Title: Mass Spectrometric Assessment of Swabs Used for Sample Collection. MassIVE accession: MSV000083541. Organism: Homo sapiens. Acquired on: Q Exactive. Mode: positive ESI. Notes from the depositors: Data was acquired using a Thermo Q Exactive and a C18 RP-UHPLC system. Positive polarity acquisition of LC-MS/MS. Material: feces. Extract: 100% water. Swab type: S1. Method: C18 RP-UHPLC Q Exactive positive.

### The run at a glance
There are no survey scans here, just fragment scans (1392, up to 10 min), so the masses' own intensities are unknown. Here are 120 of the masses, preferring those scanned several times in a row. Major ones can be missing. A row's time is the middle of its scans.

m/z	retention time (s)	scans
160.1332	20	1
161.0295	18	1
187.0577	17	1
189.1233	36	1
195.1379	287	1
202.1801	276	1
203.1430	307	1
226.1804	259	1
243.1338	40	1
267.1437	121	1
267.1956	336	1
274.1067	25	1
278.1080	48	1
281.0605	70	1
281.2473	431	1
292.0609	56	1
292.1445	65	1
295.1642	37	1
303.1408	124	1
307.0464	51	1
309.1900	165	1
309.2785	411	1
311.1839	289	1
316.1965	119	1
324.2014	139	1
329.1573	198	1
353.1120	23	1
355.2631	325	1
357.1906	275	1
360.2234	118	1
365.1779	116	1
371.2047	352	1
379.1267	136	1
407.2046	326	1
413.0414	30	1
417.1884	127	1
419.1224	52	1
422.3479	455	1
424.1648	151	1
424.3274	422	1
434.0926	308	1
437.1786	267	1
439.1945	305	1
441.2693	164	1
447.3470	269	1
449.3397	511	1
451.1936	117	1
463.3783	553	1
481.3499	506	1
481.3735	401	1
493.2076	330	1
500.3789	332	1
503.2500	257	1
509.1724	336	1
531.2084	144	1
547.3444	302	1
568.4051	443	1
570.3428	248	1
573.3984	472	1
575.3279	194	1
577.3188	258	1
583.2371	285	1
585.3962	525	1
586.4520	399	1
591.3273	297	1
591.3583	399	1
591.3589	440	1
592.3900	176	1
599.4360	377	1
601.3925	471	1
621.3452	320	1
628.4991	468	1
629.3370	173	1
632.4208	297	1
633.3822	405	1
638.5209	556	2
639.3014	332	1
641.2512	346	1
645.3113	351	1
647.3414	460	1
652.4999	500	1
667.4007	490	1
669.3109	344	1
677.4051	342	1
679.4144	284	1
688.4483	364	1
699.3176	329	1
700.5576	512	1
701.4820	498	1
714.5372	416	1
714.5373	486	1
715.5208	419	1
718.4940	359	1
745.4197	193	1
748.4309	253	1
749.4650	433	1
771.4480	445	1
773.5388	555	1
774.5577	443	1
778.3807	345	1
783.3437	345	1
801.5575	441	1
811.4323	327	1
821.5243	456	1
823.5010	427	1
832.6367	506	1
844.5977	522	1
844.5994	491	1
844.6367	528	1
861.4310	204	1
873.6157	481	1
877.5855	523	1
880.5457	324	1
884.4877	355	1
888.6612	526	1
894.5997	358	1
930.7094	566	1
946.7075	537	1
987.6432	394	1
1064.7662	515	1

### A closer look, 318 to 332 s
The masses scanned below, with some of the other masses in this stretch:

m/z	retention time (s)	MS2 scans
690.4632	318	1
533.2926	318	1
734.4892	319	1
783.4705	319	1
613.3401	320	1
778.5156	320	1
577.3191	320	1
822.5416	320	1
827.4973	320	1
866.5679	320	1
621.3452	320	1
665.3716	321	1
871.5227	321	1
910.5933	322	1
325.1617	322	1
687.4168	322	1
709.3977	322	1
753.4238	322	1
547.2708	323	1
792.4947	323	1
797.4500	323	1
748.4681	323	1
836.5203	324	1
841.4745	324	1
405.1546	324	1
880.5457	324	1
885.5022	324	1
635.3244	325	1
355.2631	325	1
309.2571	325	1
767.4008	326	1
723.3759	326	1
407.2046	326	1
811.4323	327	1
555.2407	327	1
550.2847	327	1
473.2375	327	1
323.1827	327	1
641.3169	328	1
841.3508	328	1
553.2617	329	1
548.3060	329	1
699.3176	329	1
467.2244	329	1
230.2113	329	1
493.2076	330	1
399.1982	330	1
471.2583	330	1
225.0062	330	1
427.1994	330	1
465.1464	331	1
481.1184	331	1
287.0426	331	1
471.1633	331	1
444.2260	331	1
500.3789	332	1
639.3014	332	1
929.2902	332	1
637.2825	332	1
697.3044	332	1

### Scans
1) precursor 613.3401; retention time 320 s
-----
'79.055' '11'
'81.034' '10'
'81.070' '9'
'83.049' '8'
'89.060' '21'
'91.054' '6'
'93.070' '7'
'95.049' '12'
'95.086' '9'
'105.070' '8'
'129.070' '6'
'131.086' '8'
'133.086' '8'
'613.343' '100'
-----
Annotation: [M+Na]+ of C26H54O14, probably HO-PEG13-OH, OCCOCCOCCOCCOCCOCCOCCOCCOCCOCCOCCOCCOCCO. Another ion of the same compound would help confirm this. (p = 0.75).
Peak formulas, by exact mass: 613.343 = C26H54NaO14+ precursor; 131.086 = C10H11+; 129.070 = C10H9+; 105.070 = C8H9+; 95.086 = C7H11+; 95.049 = C6H7O+; 93.070 = C7H9+; 91.054 = C7H7+; 89.060 = C4H9O2+ (*CCOCCO); 83.049 = C5H7O+; 81.070 = C6H9+; 81.034 = C5H5O+; 79.055 = C6H7+

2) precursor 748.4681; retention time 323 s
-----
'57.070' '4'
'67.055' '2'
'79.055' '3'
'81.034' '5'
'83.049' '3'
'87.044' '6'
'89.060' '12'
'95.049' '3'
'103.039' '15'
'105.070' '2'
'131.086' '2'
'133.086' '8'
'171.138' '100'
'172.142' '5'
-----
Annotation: Ion C34H70NO16+, likely [M+NH4]+ of C34H66O16; structure open. (p = 0.97). Class: Carboxylic acids and derivatives.
Possible structures for C34H66O16 [M+NH4]+ (probability): CCCCCCCC(=O)OCCOCCOCCOCCOCCOCCOCCOCCOCCOCCOCCOCCOCC(=O)O (0.46); not listed (0.54)
Peak formulas, by exact mass: 171.138 = C10H19O2+; 103.039 = C4H7O3+; 89.060 = C4H9O2+; 87.044 = C4H7O2+; 81.034 = C5H5O+

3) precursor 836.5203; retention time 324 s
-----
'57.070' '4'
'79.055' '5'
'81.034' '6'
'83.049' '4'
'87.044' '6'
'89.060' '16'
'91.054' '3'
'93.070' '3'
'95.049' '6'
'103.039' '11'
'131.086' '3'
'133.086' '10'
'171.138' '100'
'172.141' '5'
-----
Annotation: Ion C38H78NO18+, likely [M+NH4]+ of C38H74O18; structure open. (p = 0.91). Class: Carboxylic acids and derivatives.
Possible structures for C38H74O18 [M+NH4]+ (probability): CCCCCCCC(=O)OCCOCCOCCOCCOCCOCCOCCOCCOCCOCCOCCOCCOCCOCCOCC(=O)O (in silico) (0.09); CC(C)(C)OC(=O)COCCOCCOCCOCCOCCOCCOCCOCCOCCOCCOCCOCCOCCOCC(=O)OC(C)(C)C (0.04); CCCCC(CC)C(=O)OCCOCCOCCOCCOCCOCCOCCOCCOCCOCCOCCOCCOCCOCCOCC(=O)O (in silico) (0.03); not listed (0.84)
Peak formulas, by exact mass: 171.138 = C10H19O2+; 103.039 = C4H7O3+; 95.049 = C6H7O+; 89.060 = C4H9O2+; 87.044 = C4H7O2+; 81.034 = C5H5O+; 79.055 = C6H7+

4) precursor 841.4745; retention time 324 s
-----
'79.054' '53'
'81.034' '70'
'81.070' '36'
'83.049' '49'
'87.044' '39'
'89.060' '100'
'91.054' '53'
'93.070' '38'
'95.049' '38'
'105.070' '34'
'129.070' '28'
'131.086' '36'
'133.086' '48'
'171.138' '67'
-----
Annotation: Appears at about the same time as scan 3, and the two masses fit one molecule, C38H74O18, as [M+NH4]+ there and [M+Na]+ here. So this ion is probably C38H74NaO18+.
Peak formulas, by exact mass: 171.138 = C10H19O2+; 131.086 = C10H11+; 129.070 = C10H9+; 105.070 = C8H9+; 95.049 = C6H7O+; 93.070 = C7H9+; 91.054 = C7H7+; 89.060 = C4H9O2+; 87.044 = C4H7O2+; 83.049 = C5H7O+; 81.070 = C6H9+; 81.034 = C5H5O+; 79.054 = C6H7+

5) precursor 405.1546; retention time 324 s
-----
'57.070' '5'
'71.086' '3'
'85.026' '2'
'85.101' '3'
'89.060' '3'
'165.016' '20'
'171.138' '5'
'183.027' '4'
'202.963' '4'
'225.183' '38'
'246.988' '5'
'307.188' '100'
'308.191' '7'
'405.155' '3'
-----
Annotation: Ion C16H30NaO8S+, likely [M+Na]+ of C16H30O8S; structure open. (p = 0.97). Class: Fatty Acyls.
Possible structures for C16H30O8S [M+Na]+ (probability): 4-(2-decoxyethoxy)-4-oxo-3-sulfobutanoic acid, CCCCCCCCCCOCCOC(=O)C(CC(=O)O)S(=O)(=O)O (0.24); CCCCCCCCCCOCCOC(=O)CC(C(=O)O)S(=O)(=O)O (in silico) (0.13); not listed (0.63)
Peak formulas, by exact mass: 405.155 = C16H30NaO8S+ precursor; 307.188 = C16H28NaO4+ (loss of H2O4S); 246.988 = C6H8NaO7S+; 225.183 = C12H26NaO2+; 171.138 = C10H19O2+; 57.070 = C4H9+

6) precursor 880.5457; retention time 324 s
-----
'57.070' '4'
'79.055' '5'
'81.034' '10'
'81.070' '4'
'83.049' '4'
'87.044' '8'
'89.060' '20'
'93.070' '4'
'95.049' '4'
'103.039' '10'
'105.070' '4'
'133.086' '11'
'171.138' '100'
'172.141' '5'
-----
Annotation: Tentative composition C40H82NO19+. (p = 0.69).
Possible structures for C40H78O19 [M+NH4]+ (probability): CCCCCCCC(=O)OCCOCCOCCOCCOCCOCCOCCOCCOCCOCCOCCOCCOCCOCCOCCOCC(=O)O (in silico) (0.07); CCCCC(CC)C(=O)OCCOCCOCCOCCOCCOCCOCCOCCOCCOCCOCCOCCOCCOCCOCCOCC(=O)O (in silico) (0.03); not listed (0.90)
Peak formulas, by exact mass: 171.138 = C10H19O2+; 103.039 = C4H7O3+; 95.049 = C6H7O+; 93.070 = C7H9+; 89.060 = C4H9O2+; 87.044 = C4H7O2+; 81.034 = C5H5O+; 79.055 = C6H7+

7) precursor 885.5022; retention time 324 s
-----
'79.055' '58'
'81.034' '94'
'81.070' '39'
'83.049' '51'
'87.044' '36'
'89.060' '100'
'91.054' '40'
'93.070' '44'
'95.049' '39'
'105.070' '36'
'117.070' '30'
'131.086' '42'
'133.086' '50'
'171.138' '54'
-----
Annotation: Small ions: 171.138 C10H19O2+, 131.086 C10H11+, 117.070 C9H9+, 105.070 C8H9+, 95.049 C6H7O+, 93.070 C7H9+, 91.054 C7H7+, 89.060 C4H9O2+, 87.044 C4H7O2+, 83.049 C5H7O+, 81.070 C6H9+, 81.034 C5H5O+, 79.055 C6H7+. Possible markers: 91.054 (benzyl or tropylium), 89.060 (polyethylene glycol unit).

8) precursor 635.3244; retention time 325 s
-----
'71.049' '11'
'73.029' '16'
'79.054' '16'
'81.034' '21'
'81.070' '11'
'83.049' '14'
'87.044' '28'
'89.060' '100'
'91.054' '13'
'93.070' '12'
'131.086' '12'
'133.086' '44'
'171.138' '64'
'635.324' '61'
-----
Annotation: Comes out with scan 1, and the two masses fit one molecule, C26H54O14, as [M+Na]+ there and [M+2Na-H]+ here. Going by this scan only: Tentative composition C28H52NaO14+. (p = 0.59).
Peak formulas, by exact mass: 635.324 = C28H52NaO14+ precursor; 171.138 = C10H19O2+; 131.086 = C10H11+; 93.070 = C7H9+; 91.054 = C7H7+; 89.060 = C4H9O2+; 87.044 = C4H7O2+; 83.049 = C5H7O+; 81.070 = C6H9+; 81.034 = C5H5O+; 79.054 = C6H7+; 73.029 = C3H5O2+; 71.049 = C4H7O+

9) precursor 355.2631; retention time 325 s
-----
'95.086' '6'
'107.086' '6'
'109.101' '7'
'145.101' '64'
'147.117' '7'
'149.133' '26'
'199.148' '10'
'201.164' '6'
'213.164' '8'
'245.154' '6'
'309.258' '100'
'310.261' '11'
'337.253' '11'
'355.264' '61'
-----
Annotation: The ion is C24H35O2+. (p = 1.00).
Peak formulas, by exact mass: 355.264 = C24H35O2+ precursor; 337.253 = C24H33O+ (loss of H2O); 309.258 = C23H33+ (loss of CH2O2); 245.154 = C16H21O2+; 213.164 = C16H21+; 201.164 = C15H21+; 199.148 = C15H19+; 149.133 = C11H17+; 147.117 = C11H15+; 145.101 = C11H13+; 109.101 = C8H13+; 107.086 = C8H11+; 95.086 = C7H11+

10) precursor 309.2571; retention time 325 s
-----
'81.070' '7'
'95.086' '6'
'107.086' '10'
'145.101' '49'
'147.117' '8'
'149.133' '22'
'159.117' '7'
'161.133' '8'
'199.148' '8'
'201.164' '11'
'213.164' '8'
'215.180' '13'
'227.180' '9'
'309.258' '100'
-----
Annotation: The ion is C23H33+. May be an in-source fragment. (p = 0.95).
Peak formulas, by exact mass: 309.258 = C23H33+ precursor; 227.180 = C17H23+ (loss of C6H10); 215.180 = C16H23+ (loss of C7H10); 213.164 = C16H21+ (loss of C7H12); 201.164 = C15H21+; 199.148 = C15H19+; 161.133 = C12H17+; 159.117 = C12H15+; 149.133 = C11H17+; 147.117 = C11H15+; 145.101 = C11H13+; 107.086 = C8H11+; 95.086 = C7H11+; 81.070 = C6H9+

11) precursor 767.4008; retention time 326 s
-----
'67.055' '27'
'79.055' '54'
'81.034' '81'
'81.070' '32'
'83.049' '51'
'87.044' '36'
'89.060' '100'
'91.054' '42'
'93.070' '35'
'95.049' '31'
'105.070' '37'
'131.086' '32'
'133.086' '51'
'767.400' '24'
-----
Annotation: Small ions: 131.086 C10H11+, 105.070 C8H9+, 95.049 C6H7O+, 93.070 C7H9+, 91.054 C7H7+, 89.060 C4H9O2+, 87.044 C4H7O2+, 83.049 C5H7O+, 81.070 C6H9+, 81.034 C5H5O+, 79.055 C6H7+, 67.055 C5H7+. Possible markers: 91.054 (benzyl or tropylium), 89.060 (polyethylene glycol unit).

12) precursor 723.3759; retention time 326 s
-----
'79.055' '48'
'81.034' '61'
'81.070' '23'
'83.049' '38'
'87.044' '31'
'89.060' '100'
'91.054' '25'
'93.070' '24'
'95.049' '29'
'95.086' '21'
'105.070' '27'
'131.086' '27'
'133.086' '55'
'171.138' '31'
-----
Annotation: Tentative formulas, best first: C29H59N2O18+, score 0.16; C41H55O11+, score 0.13. Small ions: 171.138 C10H19O2+, 131.086 C10H11+, 105.070 C8H9+, 95.086 C7H11+, 95.049 C6H7O+, 93.070 C7H9+, 91.054 C7H7+, 89.060 C4H9O2+, 87.044 C4H7O2+, 83.049 C5H7O+, 81.070 C6H9+, 81.034 C5H5O+, 79.055 C6H7+. Possible markers: 91.054 (benzyl or tropylium), 89.060 (polyethylene glycol unit).

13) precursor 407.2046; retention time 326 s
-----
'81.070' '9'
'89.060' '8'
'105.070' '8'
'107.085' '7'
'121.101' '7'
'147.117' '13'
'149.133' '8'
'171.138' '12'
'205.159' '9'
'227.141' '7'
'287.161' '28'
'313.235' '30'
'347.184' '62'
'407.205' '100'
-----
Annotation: Ion C20H32NaO7+, likely [M+Na]+ of C20H32O7; structure open. (p = 0.92).
Peak formulas, by exact mass: 407.205 = C20H32NaO7+ precursor; 347.184 = C18H28NaO5+ (loss of C2H4O2); 287.161 = C16H24NaO3+; 227.141 = C14H20NaO+; 205.159 = C14H21O+; 171.138 = C10H19O2+; 149.133 = C11H17+; 147.117 = C11H15+; 121.101 = C9H13+; 107.085 = C8H11+; 105.070 = C8H9+; 89.060 = C4H9O2+; 81.070 = C6H9+

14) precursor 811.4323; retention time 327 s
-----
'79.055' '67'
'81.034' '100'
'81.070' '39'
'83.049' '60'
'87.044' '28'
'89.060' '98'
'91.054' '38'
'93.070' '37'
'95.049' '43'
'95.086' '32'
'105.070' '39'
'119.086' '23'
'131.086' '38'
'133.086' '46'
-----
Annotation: Small ions: 131.086 C10H11+, 119.086 C9H11+, 105.070 C8H9+, 95.086 C7H11+, 95.049 C6H7O+, 93.070 C7H9+, 91.054 C7H7+, 89.060 C4H9O2+, 87.044 C4H7O2+, 83.049 C5H7O+, 81.070 C6H9+, 81.034 C5H5O+, 79.055 C6H7+. Possible markers: 91.054 (benzyl or tropylium), 89.060 (polyethylene glycol unit).

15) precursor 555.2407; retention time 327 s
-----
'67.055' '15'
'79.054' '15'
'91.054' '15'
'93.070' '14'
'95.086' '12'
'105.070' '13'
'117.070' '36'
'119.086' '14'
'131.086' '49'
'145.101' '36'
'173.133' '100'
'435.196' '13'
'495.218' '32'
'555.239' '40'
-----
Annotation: Ion C25H40NaO12+, likely [M+Na]+ of C25H40O12; structure open. Another ion of the same compound would help confirm this. (p = 0.73).
Peak formulas, by exact mass: 555.239 = C25H40NaO12+ precursor; 173.133 = C13H17+; 145.101 = C11H13+; 131.086 = C10H11+; 119.086 = C9H11+; 117.070 = C9H9+; 105.070 = C8H9+; 95.086 = C7H11+; 93.070 = C7H9+; 91.054 = C7H7+; 79.054 = C6H7+; 67.055 = C5H7+

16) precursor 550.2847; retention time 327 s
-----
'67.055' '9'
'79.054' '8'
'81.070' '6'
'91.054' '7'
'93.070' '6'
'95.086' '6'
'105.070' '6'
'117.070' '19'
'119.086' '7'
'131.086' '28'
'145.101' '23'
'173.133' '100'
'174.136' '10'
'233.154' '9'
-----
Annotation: Comes out with scan 15, and the two masses fit one molecule, C25H40O12, as [M+Na]+ there and [M+NH4]+ here. So this ion is probably C25H44NO12+.
Peak formulas, by exact mass: 233.154 = C15H21O2+; 173.133 = C13H17+; 145.101 = C11H13+; 131.086 = C10H11+; 119.086 = C9H11+; 117.070 = C9H9+; 105.070 = C8H9+; 95.086 = C7H11+; 93.070 = C7H9+; 91.054 = C7H7+; 81.070 = C6H9+; 79.054 = C6H7+; 67.055 = C5H7+

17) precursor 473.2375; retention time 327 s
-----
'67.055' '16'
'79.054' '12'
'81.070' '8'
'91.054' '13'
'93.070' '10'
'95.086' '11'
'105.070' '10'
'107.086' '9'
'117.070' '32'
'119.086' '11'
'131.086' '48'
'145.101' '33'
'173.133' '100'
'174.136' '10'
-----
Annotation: The ion is C23H37O10+. (p = 0.99).
Peak formulas, by exact mass: 173.133 = C13H17+; 145.101 = C11H13+; 131.086 = C10H11+; 119.086 = C9H11+; 117.070 = C9H9+; 107.086 = C8H11+; 105.070 = C8H9+; 95.086 = C7H11+; 93.070 = C7H9+; 91.054 = C7H7+; 81.070 = C6H9+; 79.054 = C6H7+; 67.055 = C5H7+

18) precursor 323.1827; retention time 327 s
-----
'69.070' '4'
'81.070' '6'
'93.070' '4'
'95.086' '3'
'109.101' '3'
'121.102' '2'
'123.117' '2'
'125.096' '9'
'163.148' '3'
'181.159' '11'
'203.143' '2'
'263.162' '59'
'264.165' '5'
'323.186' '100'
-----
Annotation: Tentative formulas, best first: C16H28NaO5+, score 0.15. Losses from the precursor: C2H4O2 to 263.162. Small ions: 163.148 C12H19+, 125.096 C8H13O+, 109.101 C8H13+, 95.086 C7H11+, 93.070 C7H9+, 81.070 C6H9+, 69.070 C5H9+.

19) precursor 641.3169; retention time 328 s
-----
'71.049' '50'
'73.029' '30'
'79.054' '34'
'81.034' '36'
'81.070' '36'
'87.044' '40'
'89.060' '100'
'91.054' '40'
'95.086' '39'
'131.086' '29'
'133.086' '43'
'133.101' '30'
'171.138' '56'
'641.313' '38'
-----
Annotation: Tentative formulas, best first: C32H49O13+, score 0.79. The first would be C32H48O13 as [M+H]+. Assuming C32H49O13+: fragment formulas: 171.138 C10H19O2+, 131.086 C10H11+, 95.086 C7H11+, 91.054 C7H7+, 89.060 C4H9O2+, 87.044 C4H7O2+, 81.070 C6H9+, 81.034 C5H5O+, 79.054 C6H7+, 73.029 C3H5O2+, 71.049 C4H7O+.

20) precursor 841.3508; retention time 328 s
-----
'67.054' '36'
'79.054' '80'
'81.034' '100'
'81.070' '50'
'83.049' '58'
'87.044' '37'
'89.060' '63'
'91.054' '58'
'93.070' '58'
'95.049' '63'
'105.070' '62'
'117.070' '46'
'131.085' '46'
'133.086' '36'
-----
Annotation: Small ions: 131.085 C10H11+, 117.070 C9H9+, 105.070 C8H9+, 95.049 C6H7O+, 93.070 C7H9+, 91.054 C7H7+, 89.060 C4H9O2+, 87.044 C4H7O2+, 83.049 C5H7O+, 81.070 C6H9+, 81.034 C5H5O+, 79.054 C6H7+, 67.054 C5H7+. Possible markers: 91.054 (benzyl or tropylium), 89.060 (polyethylene glycol unit).

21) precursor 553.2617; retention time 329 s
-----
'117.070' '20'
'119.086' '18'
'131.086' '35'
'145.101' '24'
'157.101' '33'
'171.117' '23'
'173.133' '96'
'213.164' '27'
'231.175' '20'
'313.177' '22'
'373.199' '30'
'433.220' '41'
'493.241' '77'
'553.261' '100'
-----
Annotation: Ion C26H42NaO11+, likely [M+Na]+ of C26H42O11; structure open. (p = 0.93).
Peak formulas, by exact mass: 553.261 = C26H42NaO11+ precursor; 493.241 = C24H38NaO9+ (loss of C2H4O2); 433.220 = C22H34NaO7+; 373.199 = C20H30NaO5+; 313.177 = C18H26NaO3+; 231.175 = C16H23O+; 213.164 = C16H21+; 173.133 = C13H17+; 171.117 = C13H15+; 157.101 = C12H13+; 145.101 = C11H13+; 131.086 = C10H11+; 119.086 = C9H11+; 117.070 = C9H9+

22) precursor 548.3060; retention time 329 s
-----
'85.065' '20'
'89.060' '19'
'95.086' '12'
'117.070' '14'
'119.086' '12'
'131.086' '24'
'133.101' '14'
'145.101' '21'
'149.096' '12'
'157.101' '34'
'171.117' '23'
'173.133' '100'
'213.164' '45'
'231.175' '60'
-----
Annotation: Comes out with scan 21, and together they fit one molecule, C26H42O11, as [M+Na]+ there and [M+NH4]+ here. So this ion is probably C26H46NO11+.
Peak formulas, by exact mass: 231.175 = C16H23O+; 213.164 = C16H21+; 173.133 = C13H17+; 171.117 = C13H15+; 157.101 = C12H13+; 149.096 = C10H13O+; 145.101 = C11H13+; 131.086 = C10H11+; 119.086 = C9H11+; 117.070 = C9H9+; 95.086 = C7H11+; 89.060 = C4H9O2+; 85.065 = C5H9O+

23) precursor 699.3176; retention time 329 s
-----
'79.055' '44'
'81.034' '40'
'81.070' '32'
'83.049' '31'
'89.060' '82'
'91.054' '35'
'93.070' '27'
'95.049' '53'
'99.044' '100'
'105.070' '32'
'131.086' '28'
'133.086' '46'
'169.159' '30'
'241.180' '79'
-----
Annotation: Tentative formulas, best first: C41H47O10+, score 0.13. Small ions: 169.159 C11H21O+, 131.086 C10H11+, 105.070 C8H9+, 99.044 C5H7O2+, 95.049 C6H7O+, 93.070 C7H9+, 91.054 C7H7+, 89.060 C4H9O2+, 83.049 C5H7O+, 81.070 C6H9+, 81.034 C5H5O+, 79.055 C6H7+. Possible markers: 91.054 (benzyl or tropylium), 89.060 (polyethylene glycol unit).

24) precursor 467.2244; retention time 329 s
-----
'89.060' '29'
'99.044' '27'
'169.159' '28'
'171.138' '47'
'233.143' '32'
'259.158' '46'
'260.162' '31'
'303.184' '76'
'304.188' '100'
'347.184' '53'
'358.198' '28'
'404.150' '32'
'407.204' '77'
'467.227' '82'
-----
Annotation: Ion C22H36NaO9+, likely [M+Na]+ of C22H36O9; structure open. (p = 0.81).
Peak formulas, by exact mass: 467.227 = C22H36NaO9+ precursor; 407.204 = C20H32NaO7+ (loss of C2H4O2); 358.198 = C18H30O7+•; 347.184 = C18H28NaO5+; 171.138 = C10H19O2+; 169.159 = C11H21O+; 99.044 = C5H7O2+; 89.060 = C4H9O2+

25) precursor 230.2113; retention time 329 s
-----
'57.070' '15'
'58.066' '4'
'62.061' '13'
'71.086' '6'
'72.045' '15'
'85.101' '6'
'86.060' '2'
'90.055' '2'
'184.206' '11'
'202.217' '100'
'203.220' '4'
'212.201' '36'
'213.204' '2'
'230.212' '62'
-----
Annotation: Ion C13H28NO2+, likely [M+H]+ of C13H27NO2; structure open. (p = 0.95).
Peak formulas, by exact mass: 230.212 = C13H28NO2+ precursor; 212.201 = C13H26NO+ (loss of H2O); 202.217 = C12H28NO+ (loss of CO); 184.206 = C12H26N+ (loss of CH2O2); 85.101 = C6H13+; 72.045 = C3H6NO+; 71.086 = C5H11+; 62.061 = C2H8NO+; 57.070 = C4H9+

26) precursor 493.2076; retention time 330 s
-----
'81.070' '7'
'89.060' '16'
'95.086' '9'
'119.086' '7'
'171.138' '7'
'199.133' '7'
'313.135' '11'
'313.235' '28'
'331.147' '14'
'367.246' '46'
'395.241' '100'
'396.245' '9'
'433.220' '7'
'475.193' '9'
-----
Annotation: Ion C20H38NaO10S+, likely [M+Na]+ of C20H38O10S; structure open. (p = 0.81).
Peak formulas, by exact mass: 395.241 = C20H36NaO6+ (loss of H2O4S); 367.246 = C19H36NaO5+; 313.235 = C16H34NaO4+; 199.133 = C11H19O3+; 171.138 = C10H19O2+; 119.086 = C9H11+; 95.086 = C7H11+; 89.060 = C4H9O2+; 81.070 = C6H9+

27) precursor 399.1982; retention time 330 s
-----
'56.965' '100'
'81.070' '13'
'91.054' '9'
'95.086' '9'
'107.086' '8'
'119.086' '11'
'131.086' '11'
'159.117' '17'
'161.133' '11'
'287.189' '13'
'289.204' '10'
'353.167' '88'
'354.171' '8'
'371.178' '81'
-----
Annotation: Tentative composition C18H32NaO8+. Another ion of the same compound would help confirm this. Some main peaks are unassigned, so the spectrum may be mixed.

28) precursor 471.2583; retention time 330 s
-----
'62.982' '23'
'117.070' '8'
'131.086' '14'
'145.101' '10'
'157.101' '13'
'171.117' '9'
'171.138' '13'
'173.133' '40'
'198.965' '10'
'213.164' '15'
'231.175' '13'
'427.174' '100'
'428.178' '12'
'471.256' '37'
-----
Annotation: Tentative composition C24H39O9+.

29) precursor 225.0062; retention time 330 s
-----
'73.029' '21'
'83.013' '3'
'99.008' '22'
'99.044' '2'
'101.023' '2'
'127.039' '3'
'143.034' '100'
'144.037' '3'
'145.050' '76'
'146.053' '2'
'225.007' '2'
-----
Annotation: Tentative composition C6H9O7S+. (p = 0.50).
Peak formulas, by exact mass: 225.007 = C6H9O7S+ precursor; 145.050 = C6H9O4+ (loss of SO3); 143.034 = C6H7O4+ (loss of H2O3S); 99.008 = C4H3O3+; 73.029 = C3H5O2+

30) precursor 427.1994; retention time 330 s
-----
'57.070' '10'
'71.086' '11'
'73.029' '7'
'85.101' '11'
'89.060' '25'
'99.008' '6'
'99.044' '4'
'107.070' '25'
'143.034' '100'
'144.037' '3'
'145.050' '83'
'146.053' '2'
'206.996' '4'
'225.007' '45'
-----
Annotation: Ion C18H35O9S+, likely [M+H]+ of C18H34O9S; structure open. (p = 0.97). Class: Fatty Acyls.
Possible structures for C18H34O9S [M+H]+ (probability): CCCCCCCCCCOCCOCCOC(=O)CC(C(=O)O)S(=O)(=O)O (in silico) (0.09); CCCCCCCCCCOCCOCCOC(=O)C(CC(=O)O)S(=O)(=O)O (in silico) (0.07); not listed (0.84)
Peak formulas, by exact mass: 225.007 = C6H9O7S+; 145.050 = C6H9O4+; 143.034 = C6H7O4+; 107.070 = C4H11O3+; 99.044 = C5H7O2+; 99.008 = C4H3O3+; 89.060 = C4H9O2+; 85.101 = C6H13+; 73.029 = C3H5O2+; 71.086 = C5H11+; 57.070 = C4H9+

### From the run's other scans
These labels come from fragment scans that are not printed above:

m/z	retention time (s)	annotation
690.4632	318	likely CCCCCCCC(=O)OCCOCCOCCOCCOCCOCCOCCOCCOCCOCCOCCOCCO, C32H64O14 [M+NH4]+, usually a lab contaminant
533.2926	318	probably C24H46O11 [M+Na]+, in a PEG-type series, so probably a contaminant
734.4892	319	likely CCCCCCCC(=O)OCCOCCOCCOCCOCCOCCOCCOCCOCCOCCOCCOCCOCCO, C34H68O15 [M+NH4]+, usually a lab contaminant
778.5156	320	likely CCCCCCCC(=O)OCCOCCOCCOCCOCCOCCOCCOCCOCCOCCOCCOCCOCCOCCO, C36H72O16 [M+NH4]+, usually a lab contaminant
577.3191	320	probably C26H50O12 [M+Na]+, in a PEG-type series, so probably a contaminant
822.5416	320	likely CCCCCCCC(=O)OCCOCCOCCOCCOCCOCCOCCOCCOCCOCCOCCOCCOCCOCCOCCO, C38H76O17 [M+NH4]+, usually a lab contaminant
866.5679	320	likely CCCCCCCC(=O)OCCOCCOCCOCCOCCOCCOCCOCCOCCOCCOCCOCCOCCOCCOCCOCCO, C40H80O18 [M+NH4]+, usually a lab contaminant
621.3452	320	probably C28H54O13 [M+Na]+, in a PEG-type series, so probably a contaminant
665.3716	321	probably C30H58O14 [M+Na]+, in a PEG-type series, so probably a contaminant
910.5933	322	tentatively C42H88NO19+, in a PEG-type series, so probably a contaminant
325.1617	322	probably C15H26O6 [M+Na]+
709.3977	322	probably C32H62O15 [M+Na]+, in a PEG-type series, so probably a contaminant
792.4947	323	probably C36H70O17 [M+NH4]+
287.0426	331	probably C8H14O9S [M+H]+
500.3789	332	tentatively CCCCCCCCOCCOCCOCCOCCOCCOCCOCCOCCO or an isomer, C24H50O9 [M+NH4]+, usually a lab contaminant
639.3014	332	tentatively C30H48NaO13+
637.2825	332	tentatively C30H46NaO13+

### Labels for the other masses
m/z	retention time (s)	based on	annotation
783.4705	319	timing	probably [M+Na]+ of the molecule that gives 778.5156 (C36H72O16), usually a lab contaminant
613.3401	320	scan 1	likely HO-PEG13-OH, C26H54O14 [M+Na]+, usually a lab contaminant
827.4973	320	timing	probably [M+Na]+ of the molecule that gives 822.5416 (C38H76O17), usually a lab contaminant
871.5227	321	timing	probably [M+Na]+ of the molecule that gives 866.5679 (C40H80O18), usually a lab contaminant
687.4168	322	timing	probably [M+H]+ of the molecule that gives 709.3977 (C32H62O15), in a PEG-type series, so probably a contaminant
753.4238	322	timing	probably [M+Na]+ of the molecule that gives 748.4681 (C34H66O16)
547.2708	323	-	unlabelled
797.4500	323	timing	probably [M+Na]+ of the molecule that gives 792.4947 (C36H70O17)
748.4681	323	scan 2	probably C34H66O16 [M+NH4]+
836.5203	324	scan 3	probably C38H74O18 [M+NH4]+
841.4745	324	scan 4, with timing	probably [M+Na]+ of the molecule that gives 836.5203 (C38H74O18)
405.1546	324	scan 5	probably C16H30O8S [M+Na]+
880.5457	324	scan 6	tentatively C40H82NO19+
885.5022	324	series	probably a PEG-type polymer or detergent, in a series with steps of C2H4O
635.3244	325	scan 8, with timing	tentatively C28H52NaO14+, though it may just be [M+2Na-H]+ of the molecule that gives 613.3401 (likely HO-PEG13-OH), usually a lab contaminant
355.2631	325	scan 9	C24H35O2+
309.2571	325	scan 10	probably C23H33+
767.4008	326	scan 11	unlabelled
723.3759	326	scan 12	unlabelled
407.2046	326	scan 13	probably C20H32O7 [M+Na]+
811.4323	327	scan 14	unlabelled
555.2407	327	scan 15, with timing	probably [M+Na]+ of the molecule that gives 550.2847 (C25H40O12)
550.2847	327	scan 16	probably C25H40O12 [M+NH4]+
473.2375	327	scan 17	C23H37O10+
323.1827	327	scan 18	unlabelled
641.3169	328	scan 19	unlabelled
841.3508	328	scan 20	unlabelled
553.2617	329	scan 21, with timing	probably [M+Na]+ of the molecule that gives 548.3060 (C26H42O11)
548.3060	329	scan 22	probably C26H42O11 [M+NH4]+
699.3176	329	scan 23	unlabelled
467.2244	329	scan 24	probably C22H36O9 [M+Na]+
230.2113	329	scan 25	probably C13H27NO2 [M+H]+
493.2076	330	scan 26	probably C20H38O10S [M+Na]+, in a PEG-type series, so probably a contaminant
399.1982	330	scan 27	tentatively C18H32NaO8+ (the spectrum may be mixed)
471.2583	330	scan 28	tentatively C24H39O9+
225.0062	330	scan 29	tentatively C6H9O7S+
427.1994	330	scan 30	probably C18H34O9S [M+H]+
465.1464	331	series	probably a PEG-type polymer or detergent, in a series with steps of C2H4O
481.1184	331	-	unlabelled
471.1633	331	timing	probably [M+2Na-H]+ of the molecule that gives 427.1994 (C18H34O9S)
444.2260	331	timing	probably [M+NH4]+ of the molecule that gives 427.1994 (C18H34O9S)
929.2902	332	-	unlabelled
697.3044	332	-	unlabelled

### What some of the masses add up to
- At 320 s, 2 masses probably come from one molecule, likely CCCCCCCC(=O)OCCOCCOCCOCCOCCOCCOCCOCCOCCOCCOCCOCCOCCOCCO (C36H72O16), usually a lab contaminant: 778.5156 [M+NH4]+ and 783.4705 [M+Na]+.
- At 320 s, 2 masses probably come from one molecule, likely CCCCCCCC(=O)OCCOCCOCCOCCOCCOCCOCCOCCOCCOCCOCCOCCOCCOCCOCCO (C38H76O17), usually a lab contaminant: 822.5416 [M+NH4]+ and 827.4973 [M+Na]+.
- At 320 s, 2 masses probably come from one molecule, likely CCCCCCCC(=O)OCCOCCOCCOCCOCCOCCOCCOCCOCCOCCOCCOCCOCCOCCOCCOCCO (C40H80O18), usually a lab contaminant: 866.5679 [M+NH4]+ and 871.5227 [M+Na]+.
- At 322 s, 2 masses probably come from one molecule, C32H62O15, in a PEG-type series, so probably a contaminant: 709.3977 [M+Na]+ and 687.4168 [M+H]+.
- At 323 s, 2 masses probably come from one molecule, C36H70O17: 792.4947 [M+NH4]+ and 797.4500 [M+Na]+.
- At 323 s, 2 masses probably come from one molecule, C34H66O16: 748.4681 [M+NH4]+ and 753.4238 [M+Na]+.
- At 324 s, 2 masses probably come from one molecule, C38H74O18: 836.5203 [M+NH4]+ and 841.4745 [M+Na]+.
- At 327 s, 2 masses probably come from one molecule, C25H40O12: 550.2847 [M+NH4]+ and 555.2407 [M+Na]+.
- At 329 s, 2 masses probably come from one molecule, C26H42O11: 548.3060 [M+NH4]+ and 553.2617 [M+Na]+.
- At 330 s, 3 masses probably come from one molecule, C18H34O9S: 427.1994 [M+H]+, 444.2260 [M+NH4]+ and 471.1633 [M+2Na-H]+.